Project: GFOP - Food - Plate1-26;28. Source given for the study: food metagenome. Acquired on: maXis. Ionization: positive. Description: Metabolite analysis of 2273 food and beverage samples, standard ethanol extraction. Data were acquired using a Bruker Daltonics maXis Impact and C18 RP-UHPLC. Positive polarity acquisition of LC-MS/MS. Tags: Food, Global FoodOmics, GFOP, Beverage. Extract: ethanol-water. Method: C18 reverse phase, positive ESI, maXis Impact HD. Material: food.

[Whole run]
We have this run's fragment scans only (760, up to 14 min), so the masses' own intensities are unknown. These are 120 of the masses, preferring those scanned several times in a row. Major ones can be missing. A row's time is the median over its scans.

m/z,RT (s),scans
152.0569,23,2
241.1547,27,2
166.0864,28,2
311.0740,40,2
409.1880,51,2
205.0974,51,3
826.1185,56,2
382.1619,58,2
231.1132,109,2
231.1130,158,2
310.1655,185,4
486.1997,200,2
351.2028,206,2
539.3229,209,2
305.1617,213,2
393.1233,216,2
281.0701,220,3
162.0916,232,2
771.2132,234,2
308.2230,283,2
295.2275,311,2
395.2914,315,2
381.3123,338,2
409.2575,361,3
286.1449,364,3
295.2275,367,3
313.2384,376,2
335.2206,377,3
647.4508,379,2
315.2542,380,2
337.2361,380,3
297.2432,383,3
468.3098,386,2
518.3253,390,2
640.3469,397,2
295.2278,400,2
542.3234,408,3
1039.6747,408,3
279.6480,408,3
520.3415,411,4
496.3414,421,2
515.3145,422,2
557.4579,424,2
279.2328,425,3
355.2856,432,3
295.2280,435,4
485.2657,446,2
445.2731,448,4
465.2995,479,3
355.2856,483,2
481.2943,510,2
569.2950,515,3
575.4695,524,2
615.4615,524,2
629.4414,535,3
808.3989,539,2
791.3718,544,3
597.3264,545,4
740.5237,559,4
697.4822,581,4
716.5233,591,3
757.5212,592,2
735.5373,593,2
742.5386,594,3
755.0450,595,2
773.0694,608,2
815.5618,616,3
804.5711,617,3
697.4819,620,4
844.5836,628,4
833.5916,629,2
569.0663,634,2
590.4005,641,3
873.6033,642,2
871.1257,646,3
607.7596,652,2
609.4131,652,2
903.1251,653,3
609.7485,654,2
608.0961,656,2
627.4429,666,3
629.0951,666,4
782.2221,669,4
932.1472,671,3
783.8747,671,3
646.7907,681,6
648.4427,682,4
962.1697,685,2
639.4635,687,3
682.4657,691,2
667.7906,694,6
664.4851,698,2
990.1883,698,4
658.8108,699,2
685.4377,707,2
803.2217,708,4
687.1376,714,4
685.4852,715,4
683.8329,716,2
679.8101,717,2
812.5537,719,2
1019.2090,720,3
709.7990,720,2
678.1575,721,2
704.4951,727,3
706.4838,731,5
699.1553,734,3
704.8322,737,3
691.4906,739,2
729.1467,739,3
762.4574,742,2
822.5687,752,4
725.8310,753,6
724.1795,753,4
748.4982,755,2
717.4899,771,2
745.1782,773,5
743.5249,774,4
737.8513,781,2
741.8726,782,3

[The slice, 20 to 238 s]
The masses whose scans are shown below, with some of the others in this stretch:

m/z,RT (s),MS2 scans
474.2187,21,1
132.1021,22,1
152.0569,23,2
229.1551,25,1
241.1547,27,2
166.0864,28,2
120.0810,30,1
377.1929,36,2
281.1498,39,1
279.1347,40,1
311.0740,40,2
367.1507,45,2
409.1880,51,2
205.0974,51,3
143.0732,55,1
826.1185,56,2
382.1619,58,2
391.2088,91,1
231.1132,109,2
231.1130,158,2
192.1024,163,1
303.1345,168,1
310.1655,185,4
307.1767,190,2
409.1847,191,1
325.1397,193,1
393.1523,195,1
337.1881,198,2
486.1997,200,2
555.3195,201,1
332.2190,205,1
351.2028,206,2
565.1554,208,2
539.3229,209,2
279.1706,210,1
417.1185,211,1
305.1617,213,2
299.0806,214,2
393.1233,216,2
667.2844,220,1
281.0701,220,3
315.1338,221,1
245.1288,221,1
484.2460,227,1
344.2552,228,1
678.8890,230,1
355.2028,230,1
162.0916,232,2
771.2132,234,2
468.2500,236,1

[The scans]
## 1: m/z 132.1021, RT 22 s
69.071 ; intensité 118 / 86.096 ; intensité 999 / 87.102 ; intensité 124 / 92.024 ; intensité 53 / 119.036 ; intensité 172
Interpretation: Likely formula C6H13NO2 ([M+H]+, ion C6H14NO2+). Likely class: Carboxylic acids and derivatives.
Possible structures for C6H13NO2 [M+H]+ (probability): Leucine, CC(C)CC(N)C(=O)O, p=0.27; Isoleucine, CCC(C)C(N)C(=O)O, p=0.07; Norleucine, CCCCC(N)C(=O)O, p=0.05; other, p=0.61
Annotated peaks: 86.096: C5H12N+ loss of CH2O2

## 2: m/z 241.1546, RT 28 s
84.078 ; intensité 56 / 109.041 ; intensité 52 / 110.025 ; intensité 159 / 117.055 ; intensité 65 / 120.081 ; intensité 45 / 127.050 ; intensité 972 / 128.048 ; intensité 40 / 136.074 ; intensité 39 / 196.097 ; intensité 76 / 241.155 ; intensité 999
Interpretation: Ion formula probably C12H21N2O3+. This scan alone may not settle the call.
Annotated peaks: 109.041: C5H5N2O+; 110.025: C5H4NO2+; 117.055: C5H9O3+; 120.081: C8H10N+; 127.050: C5H7N2O2+; 196.097: C10H14NO3+ loss of C2H7N; 241.155: C12H21N2O3+ precursor

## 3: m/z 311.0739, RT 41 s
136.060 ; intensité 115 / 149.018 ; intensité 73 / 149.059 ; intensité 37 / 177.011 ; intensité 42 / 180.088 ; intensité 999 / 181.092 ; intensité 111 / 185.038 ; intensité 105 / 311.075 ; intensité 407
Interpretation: Ion formula probably C12H16NaO8+. This scan alone may not settle the call. Some main peaks are unassigned, so the spectrum may be mixed.

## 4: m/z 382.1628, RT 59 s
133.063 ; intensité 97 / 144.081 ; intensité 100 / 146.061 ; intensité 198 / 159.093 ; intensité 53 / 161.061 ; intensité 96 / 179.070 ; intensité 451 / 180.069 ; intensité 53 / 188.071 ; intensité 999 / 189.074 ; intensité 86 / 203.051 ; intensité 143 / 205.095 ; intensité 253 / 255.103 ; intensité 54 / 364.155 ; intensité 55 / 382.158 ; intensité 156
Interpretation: By mass alone: 159.093 C10H11N2+, 144.081 C10H10N+.

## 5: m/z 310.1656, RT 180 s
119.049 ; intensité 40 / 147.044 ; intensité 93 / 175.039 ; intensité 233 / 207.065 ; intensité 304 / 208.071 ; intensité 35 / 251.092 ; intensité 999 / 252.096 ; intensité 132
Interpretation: Ion formula C16H24NO5+; adduct and structure open. This scan alone may not settle the call.
Annotated peaks: 119.049: C8H7O+; 147.044: C9H7O2+; 207.065: C11H11O4+; 251.092: C13H15O5+ loss of C3H9N

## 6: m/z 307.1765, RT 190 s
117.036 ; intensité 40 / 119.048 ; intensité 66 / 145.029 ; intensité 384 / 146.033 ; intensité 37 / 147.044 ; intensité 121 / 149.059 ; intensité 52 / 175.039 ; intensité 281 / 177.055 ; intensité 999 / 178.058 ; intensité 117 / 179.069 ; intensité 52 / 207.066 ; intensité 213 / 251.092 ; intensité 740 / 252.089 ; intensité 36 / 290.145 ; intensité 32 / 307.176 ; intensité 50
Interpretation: Likely Feruloyl agmatine, COc1cc(C=CC(=O)NCCCCNC(=N)N)ccc1O or a close isomer (C15H22N4O3, [M+H]+). Likely class: Cinnamic acids and derivatives.
Possible structures for C15H22N4O3 [M+H]+ (probability): Feruloyl agmatine, COc1cc(C=CC(=O)NCCCCNC(=N)N)ccc1O, p=0.29; other, p=0.71
Annotated peaks: 145.029: C9H5O2+; 147.044: C9H7O2+; 175.039: C10H7O3+; 177.055: C10H9O3+; 307.176: C15H23N4O3+ precursor

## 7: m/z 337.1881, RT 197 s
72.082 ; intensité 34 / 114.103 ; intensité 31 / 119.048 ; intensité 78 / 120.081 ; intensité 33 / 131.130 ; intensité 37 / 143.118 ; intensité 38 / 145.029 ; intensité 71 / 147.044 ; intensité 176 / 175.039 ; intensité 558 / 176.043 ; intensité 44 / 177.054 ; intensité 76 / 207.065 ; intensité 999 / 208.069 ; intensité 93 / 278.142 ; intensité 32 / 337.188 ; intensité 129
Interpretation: [M+H]+ of C16H24N4O4; best candidate, uncertain: Sinapoylagmatine, COc1cc(C=CC(=O)NCCCCN=C(N)N)cc(OC)c1O.
Possible structures for C16H24N4O4 [M+H]+ (probability): Sinapoylagmatine, COc1cc(C=CC(=O)NCCCCN=C(N)N)cc(OC)c1O, p=0.54; other, p=0.46
Annotated peaks: 145.029: C9H5O2+; 147.044: C9H7O2+; 175.039: C10H7O3+; 207.065: C11H11O4+; 337.188: C16H25N4O4+ precursor

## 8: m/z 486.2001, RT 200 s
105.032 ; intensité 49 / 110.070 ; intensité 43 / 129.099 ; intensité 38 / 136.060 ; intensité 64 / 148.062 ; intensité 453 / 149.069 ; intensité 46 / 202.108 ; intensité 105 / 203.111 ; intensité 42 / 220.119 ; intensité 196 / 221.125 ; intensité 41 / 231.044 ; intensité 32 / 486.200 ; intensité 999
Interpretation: Ion formula probably C23H28N5O7+.
Annotated peaks: 105.032: C5H3N3+•; 148.062: C6H6N5+; 202.108: C9H16NO4+; 486.200: C23H28N5O7+ precursor

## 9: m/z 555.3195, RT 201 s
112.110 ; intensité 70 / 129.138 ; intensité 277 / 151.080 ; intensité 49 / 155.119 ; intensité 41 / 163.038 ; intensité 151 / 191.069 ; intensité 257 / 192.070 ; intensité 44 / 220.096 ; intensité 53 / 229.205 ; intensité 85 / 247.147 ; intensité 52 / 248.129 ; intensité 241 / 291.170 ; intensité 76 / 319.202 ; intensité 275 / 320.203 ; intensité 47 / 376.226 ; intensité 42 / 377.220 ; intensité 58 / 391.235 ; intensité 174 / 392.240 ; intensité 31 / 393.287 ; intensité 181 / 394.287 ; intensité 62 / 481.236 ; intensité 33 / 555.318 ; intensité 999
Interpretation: Likely formula C30H42N4O6 ([M+H]+, ion C30H43N4O6+).
Annotated peaks: 129.138: C7H17N2+; 155.119: C8H15N2O+; 163.038: C7H5N3O2+•; 191.069: C9H9N3O2+•; 220.096: C10H12N4O2+•; 248.129: C14H18NO3+; 291.170: C16H23N2O3+; 319.202: C18H27N2O3+; 377.220: C19H29N4O4+; 391.235: C20H31N4O4+; 393.287: C21H37N4O3+; 394.287: C25H36N3O+; 481.236: C27H33N2O6+ loss of C3H10N2; 555.318: C30H43N4O6+ precursor

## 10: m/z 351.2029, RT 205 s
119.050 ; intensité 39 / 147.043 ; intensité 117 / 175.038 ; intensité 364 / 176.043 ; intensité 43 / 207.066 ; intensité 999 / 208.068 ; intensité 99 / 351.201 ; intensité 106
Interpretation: Likely formula C17H26N4O4 ([M+H]+, ion C17H27N4O4+).
Possible structures for C17H26N4O4 [M+H]+ (probability): CNC(=N)NCCCCNC(=O)C=Cc1cc(OC)c(O)c(OC)c1 (in silico), p=0.11; other, p=0.89
Annotated peaks: 175.038: C8H5N3O2+•; 207.066: C11H11O4+; 351.201: C17H27N4O4+ precursor

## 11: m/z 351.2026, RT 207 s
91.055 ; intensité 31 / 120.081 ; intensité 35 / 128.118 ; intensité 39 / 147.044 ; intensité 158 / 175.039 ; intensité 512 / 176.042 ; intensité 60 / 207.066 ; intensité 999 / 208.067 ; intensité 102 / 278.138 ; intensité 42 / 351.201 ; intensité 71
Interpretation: Likely formula C17H26N4O4 ([M+H]+, ion C17H27N4O4+). Likely class: Cinnamic acids and derivatives.
Possible structures for C17H26N4O4 [M+H]+ (probability): CNC(=N)NCCCCNC(=O)C=Cc1cc(OC)c(O)c(OC)c1 (in silico), p=0.11; other, p=0.89
Annotated peaks: 147.044: C9H7O2+; 175.039: C10H7O3+; 207.066: C11H11O4+; 351.201: C17H27N4O4+ precursor

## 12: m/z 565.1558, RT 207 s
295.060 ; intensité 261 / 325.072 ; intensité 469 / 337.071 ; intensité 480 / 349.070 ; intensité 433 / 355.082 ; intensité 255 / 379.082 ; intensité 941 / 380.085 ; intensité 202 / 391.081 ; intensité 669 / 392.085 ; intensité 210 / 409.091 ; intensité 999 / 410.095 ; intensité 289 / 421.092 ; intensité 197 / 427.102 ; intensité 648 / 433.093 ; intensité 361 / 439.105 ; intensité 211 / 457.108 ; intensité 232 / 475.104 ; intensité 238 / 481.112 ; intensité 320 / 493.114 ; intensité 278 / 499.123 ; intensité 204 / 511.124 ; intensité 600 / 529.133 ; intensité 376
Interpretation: Ion formula C26H29O14+; adduct and structure open.

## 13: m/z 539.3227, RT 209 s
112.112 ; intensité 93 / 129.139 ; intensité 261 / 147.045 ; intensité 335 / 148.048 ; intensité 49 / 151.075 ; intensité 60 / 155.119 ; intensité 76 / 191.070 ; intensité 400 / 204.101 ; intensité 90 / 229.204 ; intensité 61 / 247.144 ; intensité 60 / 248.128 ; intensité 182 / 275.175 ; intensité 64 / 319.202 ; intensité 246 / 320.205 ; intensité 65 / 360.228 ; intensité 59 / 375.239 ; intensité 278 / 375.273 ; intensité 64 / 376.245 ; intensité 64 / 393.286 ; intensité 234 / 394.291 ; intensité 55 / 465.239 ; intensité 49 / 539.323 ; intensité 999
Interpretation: Likely formula C30H42N4O5 ([M+H]+, ion C30H43N4O5+).
Possible structures for C30H42N4O5 [M+H]+ (probability): COc1ccc(C=CC(=O)N2CCCCNCCCNC(c3ccc(O)cc3)CC(=O)NCCC2)cc1OC (in silico), p=0.13; other, p=0.87
Annotated peaks: 112.112: C7H14N+; 129.139: C7H17N2+; 147.045: C9H7O2+; 151.075: C7H9N3O+•; 155.119: C8H15N2O+; 191.070: C11H11O3+; 204.101: C10H12N4O+•; 229.204: C11H25N4O+; 247.144: C14H19N2O2+; 248.128: C14H18NO3+; 275.175: C16H23N2O2+; 319.202: C18H27N2O3+; 360.228: C20H30N3O3+; 375.239: C20H31N4O3+; 393.286: C21H37N4O3+; 465.239: C27H33N2O5+ loss of C3H10N2; 539.323: C30H43N4O5+ precursor

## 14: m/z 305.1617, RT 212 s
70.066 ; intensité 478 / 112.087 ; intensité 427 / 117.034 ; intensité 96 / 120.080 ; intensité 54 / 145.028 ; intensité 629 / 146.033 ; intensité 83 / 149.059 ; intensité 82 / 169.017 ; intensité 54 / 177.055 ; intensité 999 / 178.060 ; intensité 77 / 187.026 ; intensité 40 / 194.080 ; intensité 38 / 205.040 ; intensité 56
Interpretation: Likely formula C15H20N4O3 ([M+H]+, ion C15H21N4O3+).
Possible structures for C15H20N4O3 [M+H]+ (probability): COc1cc(C=CC(=O)NC2CCCN2C(=N)N)ccc1O (in silico), p=0.17; COc1ccc(C=CC(=O)NC2CCCN2C(=N)N)cc1O, p=0.06; other, p=0.77
Annotated peaks: 70.066: C4H8N+; 112.087: C5H10N3+; 117.034: C8H5O+; 145.028: C9H5O2+; 149.059: C9H9O2+; 177.055: C10H9O3+

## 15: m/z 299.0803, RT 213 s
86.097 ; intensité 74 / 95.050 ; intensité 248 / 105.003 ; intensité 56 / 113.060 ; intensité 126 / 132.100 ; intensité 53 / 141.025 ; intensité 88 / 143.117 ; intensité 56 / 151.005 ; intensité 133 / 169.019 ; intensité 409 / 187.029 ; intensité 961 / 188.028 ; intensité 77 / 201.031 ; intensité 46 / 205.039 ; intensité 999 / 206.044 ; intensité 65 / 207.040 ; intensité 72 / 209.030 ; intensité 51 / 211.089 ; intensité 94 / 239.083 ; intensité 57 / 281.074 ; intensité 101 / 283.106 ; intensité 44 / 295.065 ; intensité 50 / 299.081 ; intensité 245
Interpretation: Likely calcium adduct ion: CaC12H19O6+.

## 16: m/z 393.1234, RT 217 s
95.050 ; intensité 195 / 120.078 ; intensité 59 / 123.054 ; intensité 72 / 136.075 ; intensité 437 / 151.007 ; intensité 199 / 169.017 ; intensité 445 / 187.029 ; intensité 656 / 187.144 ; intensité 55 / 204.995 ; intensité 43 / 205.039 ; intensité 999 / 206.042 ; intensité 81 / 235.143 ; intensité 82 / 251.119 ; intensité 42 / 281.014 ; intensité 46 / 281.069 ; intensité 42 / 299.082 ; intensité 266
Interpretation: Candidate ion formulas, none certain: C17H21N4O5S+, score 0.64. If right, neutral C17H20N4O5S, [M+H]+. Assuming C17H21N4O5S+: fragment formulas: 299.082 C11H15N4O4S+, 251.119 C16H15N2O+, 205.039 C5H9N4O3S+, 136.075 C8H10NO+, 95.050 C6H7O+.

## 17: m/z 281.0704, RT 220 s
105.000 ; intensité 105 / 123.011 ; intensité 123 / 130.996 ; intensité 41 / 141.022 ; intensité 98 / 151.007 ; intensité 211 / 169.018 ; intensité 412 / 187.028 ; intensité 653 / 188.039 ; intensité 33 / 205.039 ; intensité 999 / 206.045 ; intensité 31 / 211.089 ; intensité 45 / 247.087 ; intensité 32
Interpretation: Likely calcium adduct ion: CaC12H17O5+.

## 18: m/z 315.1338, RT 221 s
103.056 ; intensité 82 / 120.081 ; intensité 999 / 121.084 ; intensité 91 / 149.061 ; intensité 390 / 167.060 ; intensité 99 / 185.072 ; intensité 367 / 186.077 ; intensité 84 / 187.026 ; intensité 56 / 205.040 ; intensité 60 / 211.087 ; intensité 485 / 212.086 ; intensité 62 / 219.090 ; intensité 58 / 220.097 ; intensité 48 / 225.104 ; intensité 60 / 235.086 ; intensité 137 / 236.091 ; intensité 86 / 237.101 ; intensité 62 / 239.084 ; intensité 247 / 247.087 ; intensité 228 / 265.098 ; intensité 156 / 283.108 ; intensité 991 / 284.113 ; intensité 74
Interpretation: Likely formula C17H18N2O4 ([M+H]+, ion C17H19N2O4+).
Possible structures for C17H18N2O4 [M+H]+ (probability): COC(CC(=O)c1nccc2c1[nH]c1ccccc12)C(O)CO (in silico), p=0.13; other, p=0.87
Annotated peaks: 120.081: C8H10N+; 149.061: C9H9O2+; 185.072: C11H9N2O+; 211.087: C13H11N2O+; 220.097: C12H14NO3+ loss of C5H5NO; 235.086: C15H11N2O+; 247.087: C16H11N2O+; 265.098: C16H13N2O2+; 283.108: C16H15N2O3+ loss of CH4O

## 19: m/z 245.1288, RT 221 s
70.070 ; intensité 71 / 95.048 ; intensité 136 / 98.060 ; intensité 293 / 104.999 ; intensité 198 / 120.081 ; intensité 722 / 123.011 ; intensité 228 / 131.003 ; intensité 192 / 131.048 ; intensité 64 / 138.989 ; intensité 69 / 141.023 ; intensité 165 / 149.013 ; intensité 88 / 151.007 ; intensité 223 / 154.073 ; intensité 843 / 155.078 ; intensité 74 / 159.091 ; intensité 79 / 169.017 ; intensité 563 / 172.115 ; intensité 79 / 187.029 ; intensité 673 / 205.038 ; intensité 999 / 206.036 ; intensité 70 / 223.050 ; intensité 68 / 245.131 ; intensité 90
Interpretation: Ion formula probably C14H17N2O2+. Some main peaks are unassigned, so the spectrum may be mixed.

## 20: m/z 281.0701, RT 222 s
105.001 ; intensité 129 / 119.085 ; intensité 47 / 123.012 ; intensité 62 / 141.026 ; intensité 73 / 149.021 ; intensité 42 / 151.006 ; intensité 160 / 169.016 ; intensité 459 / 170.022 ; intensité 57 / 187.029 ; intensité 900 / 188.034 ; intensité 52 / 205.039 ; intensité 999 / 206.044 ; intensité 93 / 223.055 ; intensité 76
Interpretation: Likely calcium adduct ion: CaC12H17O5+.

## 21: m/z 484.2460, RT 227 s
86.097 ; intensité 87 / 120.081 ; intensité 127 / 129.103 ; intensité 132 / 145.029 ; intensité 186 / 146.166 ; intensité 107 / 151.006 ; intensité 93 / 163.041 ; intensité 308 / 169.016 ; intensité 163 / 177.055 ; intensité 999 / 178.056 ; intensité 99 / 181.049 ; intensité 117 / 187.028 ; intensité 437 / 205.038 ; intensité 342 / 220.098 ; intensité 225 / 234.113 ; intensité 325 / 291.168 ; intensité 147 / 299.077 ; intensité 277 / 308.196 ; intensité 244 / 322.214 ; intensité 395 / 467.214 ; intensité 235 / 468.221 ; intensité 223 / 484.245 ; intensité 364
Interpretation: Likely formula C26H33N3O6 ([M+H]+, ion C26H34N3O6+).
Possible structures for C26H33N3O6 [M+H]+ (probability): COc1cc(C=CC(=O)NCCCN(CCCCN)C(=O)C=Cc2ccc(O)c(O)c2)ccc1O (in silico), p=0.05; COc1cc(C=CC(=O)N(CCCN)CCCCNC(=O)C=Cc2ccc(O)c(O)c2)ccc1O (in silico), p=0.03; COc1cc(C=CC(=O)NCCCCN(CCCN)C(=O)C=Cc2ccc(O)c(O)c2)ccc1O (in silico), p=0.03; COc1cc(C=CC(=O)NCCCNCCCCNC(=O)C=Cc2ccc(O)c(O)c2)ccc1O (in silico), p=0.03; other, p=0.86
Annotated peaks: 86.097: C5H12N+; 120.081: C8H10N+; 129.103: C6H13N2O+; 145.029: C9H5O2+; 146.166: C7H20N3+; 177.055: C10H9O3+; 181.049: C7H7N3O3+•; 205.038: C10H7NO4+•; 220.098: C12H14NO3+; 234.113: C13H16NO3+; 322.214: C17H28N3O3+; 484.245: C26H34N3O6+ precursor

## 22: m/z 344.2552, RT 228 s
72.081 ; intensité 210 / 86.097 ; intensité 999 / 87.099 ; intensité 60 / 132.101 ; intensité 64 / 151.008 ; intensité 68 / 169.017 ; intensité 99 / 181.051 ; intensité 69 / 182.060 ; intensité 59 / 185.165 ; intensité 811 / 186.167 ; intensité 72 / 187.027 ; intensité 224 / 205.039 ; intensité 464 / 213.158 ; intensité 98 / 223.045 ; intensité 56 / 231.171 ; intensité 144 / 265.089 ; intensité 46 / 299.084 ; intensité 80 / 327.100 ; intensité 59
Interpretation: Likely formula C17H33N3O4 ([M+H]+, ion C17H34N3O4+). Likely class: Polypeptides.
Annotated peaks: 72.081: C4H10N+; 86.097: C5H12N+; 181.051: C9H9O4+; 185.165: C10H21N2O+; 231.171: C11H23N2O3+

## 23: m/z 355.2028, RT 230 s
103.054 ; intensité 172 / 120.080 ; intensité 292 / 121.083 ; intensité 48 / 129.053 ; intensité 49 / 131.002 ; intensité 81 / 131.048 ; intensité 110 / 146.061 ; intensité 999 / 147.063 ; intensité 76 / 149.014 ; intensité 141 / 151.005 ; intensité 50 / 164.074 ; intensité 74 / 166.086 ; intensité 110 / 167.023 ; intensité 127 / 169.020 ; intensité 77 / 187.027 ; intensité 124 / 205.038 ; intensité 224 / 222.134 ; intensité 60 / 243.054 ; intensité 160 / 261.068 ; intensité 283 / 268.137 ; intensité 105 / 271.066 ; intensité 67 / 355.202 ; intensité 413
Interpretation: Ion formula C21H27N2O3+; adduct and structure open.
Annotated peaks: 103.054: C8H7+; 120.080: C8H10N+; 146.061: C9H8NO+; 166.086: C9H12NO2+; 355.202: C21H27N2O3+ precursor

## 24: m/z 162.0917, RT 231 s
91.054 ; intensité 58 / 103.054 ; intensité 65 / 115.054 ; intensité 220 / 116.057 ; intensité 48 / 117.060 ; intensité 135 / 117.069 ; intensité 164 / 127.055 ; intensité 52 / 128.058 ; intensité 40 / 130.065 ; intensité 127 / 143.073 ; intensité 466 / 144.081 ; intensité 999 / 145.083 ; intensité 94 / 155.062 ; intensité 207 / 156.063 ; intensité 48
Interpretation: Ion formula C10H12NO+; adduct and structure open. This ion alone may not settle the call.
Annotated peaks: 91.054: C7H7+ loss of C3H5NO; 103.054: C8H7+ loss of C2H5NO; 115.054: C9H7+ loss of CH5NO; 127.055: C10H7+ loss of H2O + NH3; 130.065: C9H8N+ loss of CH4O; 143.073: C10H9N+•; 144.081: C10H10N+ loss of H2O

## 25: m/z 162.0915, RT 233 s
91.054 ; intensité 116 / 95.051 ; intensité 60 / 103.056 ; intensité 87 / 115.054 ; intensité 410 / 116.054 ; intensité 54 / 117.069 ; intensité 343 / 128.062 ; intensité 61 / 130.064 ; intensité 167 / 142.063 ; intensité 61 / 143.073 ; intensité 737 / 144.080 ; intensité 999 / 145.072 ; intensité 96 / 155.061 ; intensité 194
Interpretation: Ion formula probably C10H12NO+. This ion alone may not settle the call.
Annotated peaks: 91.054: C7H7+ loss of C3H5NO; 115.054: C9H7+ loss of CH5NO; 143.073: C10H9N+•; 144.080: C10H10N+ loss of H2O

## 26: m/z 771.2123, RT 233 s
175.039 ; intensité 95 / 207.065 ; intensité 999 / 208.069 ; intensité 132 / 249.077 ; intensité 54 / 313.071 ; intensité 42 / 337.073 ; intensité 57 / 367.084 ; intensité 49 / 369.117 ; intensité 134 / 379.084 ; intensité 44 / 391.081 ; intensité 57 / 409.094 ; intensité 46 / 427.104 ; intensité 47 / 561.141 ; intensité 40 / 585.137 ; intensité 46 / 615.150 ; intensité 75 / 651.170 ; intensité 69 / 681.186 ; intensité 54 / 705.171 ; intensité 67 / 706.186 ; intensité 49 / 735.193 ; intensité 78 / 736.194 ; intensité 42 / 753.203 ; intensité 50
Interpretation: Ion formula C37H39O18+; adduct and structure open.
Annotated peaks: 175.039: C10H7O3+; 207.065: C11H11O4+; 249.077: C13H13O5+; 313.071: C17H13O6+; 379.084: C21H15O7+; 391.081: C22H15O7+; 409.094: C22H17O8+; 427.104: C22H19O9+; 561.141: C30H25O11+; 651.170: C33H31O14+; 681.186: C34H33O15+ loss of C3H6O3; 705.171: C32H33O18+ loss of C5H6; 735.193: C37H35O16+ loss of 2 H2O; 753.203: C37H37O17+ loss of H2O

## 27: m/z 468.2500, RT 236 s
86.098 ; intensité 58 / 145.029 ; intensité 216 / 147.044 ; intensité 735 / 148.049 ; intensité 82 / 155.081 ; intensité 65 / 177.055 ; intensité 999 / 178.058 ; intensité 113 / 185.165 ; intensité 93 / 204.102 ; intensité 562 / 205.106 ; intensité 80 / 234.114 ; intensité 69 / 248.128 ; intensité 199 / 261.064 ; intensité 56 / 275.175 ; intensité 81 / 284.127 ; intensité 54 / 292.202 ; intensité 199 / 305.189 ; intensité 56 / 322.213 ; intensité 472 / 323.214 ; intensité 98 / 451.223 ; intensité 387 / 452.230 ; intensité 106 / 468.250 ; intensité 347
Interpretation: Ion formula C26H34N3O5+; adduct and structure open. Likely class: Cinnamic acids and derivatives.
Annotated peaks: 86.098: C5H12N+; 145.029: C9H5O2+; 147.044: C9H7O2+; 155.081: C7H11N2O2+; 177.055: C10H9O3+; 185.165: C10H21N2O+; 204.102: C12H14NO2+; 234.114: C13H16NO3+; 248.128: C14H18NO3+; 275.175: C16H23N2O2+; 292.202: C16H26N3O2+; 322.213: C17H28N3O3+; 451.223: C26H31N2O5+ loss of NH3; 452.230: C26H32N2O5+•

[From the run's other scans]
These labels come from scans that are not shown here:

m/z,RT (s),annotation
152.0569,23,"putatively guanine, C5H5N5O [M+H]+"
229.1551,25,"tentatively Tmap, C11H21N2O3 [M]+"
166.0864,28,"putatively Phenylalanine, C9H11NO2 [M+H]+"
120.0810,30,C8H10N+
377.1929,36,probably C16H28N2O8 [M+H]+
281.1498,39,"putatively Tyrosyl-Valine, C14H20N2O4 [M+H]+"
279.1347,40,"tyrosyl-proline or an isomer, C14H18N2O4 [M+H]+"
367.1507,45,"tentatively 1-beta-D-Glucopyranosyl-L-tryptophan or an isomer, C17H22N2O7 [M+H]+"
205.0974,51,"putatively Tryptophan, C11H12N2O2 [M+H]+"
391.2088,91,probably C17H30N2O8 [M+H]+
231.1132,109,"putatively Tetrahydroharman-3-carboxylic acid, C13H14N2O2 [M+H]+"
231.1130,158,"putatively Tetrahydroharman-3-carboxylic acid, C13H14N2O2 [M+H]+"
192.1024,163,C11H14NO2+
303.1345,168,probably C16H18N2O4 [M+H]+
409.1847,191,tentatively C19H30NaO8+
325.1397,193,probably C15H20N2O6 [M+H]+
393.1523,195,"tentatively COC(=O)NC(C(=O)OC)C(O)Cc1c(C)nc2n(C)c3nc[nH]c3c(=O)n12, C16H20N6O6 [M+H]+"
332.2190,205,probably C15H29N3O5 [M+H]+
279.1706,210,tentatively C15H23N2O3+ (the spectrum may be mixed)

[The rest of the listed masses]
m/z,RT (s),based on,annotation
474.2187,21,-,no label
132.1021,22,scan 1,probably C6H13NO2 [M+H]+
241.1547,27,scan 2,tentatively C12H21N2O3+
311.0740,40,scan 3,tentatively C12H16NaO8+ (the spectrum may be mixed)
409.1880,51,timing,probably [2M+H]+ of the molecule that gives 205.0974 (putatively Tryptophan)
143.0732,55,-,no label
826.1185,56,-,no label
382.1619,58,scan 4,no label
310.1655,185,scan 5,probably C16H24NO5+
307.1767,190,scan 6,"likely Feruloyl agmatine or an isomer, C15H22N4O3 [M+H]+"
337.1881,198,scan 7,"tentatively Sinapoylagmatine, C16H24N4O4 [M+H]+"
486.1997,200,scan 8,tentatively C23H28N5O7+
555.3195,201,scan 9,probably C30H42N4O6 [M+H]+
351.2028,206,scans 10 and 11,probably C17H26N4O4 [M+H]+
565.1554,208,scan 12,probably C26H29O14+
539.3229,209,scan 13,probably C30H42N4O5 [M+H]+
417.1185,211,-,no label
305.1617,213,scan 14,probably C15H20N4O3 [M+H]+
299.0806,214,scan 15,probably a calcium adduct ion
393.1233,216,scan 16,no label
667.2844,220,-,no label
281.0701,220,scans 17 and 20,probably a calcium adduct ion
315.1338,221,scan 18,probably C17H18N2O4 [M+H]+
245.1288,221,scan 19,tentatively C14H17N2O2+ (the spectrum may be mixed)
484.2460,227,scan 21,probably C26H33N3O6 [M+H]+
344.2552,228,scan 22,probably C17H33N3O4 [M+H]+
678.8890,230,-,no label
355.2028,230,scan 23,C21H27N2O3+
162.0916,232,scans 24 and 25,probably C10H12NO+
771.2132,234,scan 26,C37H39O18+
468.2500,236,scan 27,C26H34N3O5+

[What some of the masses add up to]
- At 51 s, 2 masses probably come from one molecule, putatively Tryptophan (C11H12N2O2): 205.0974 [M+H]+ and 409.1880 [2M+H]+.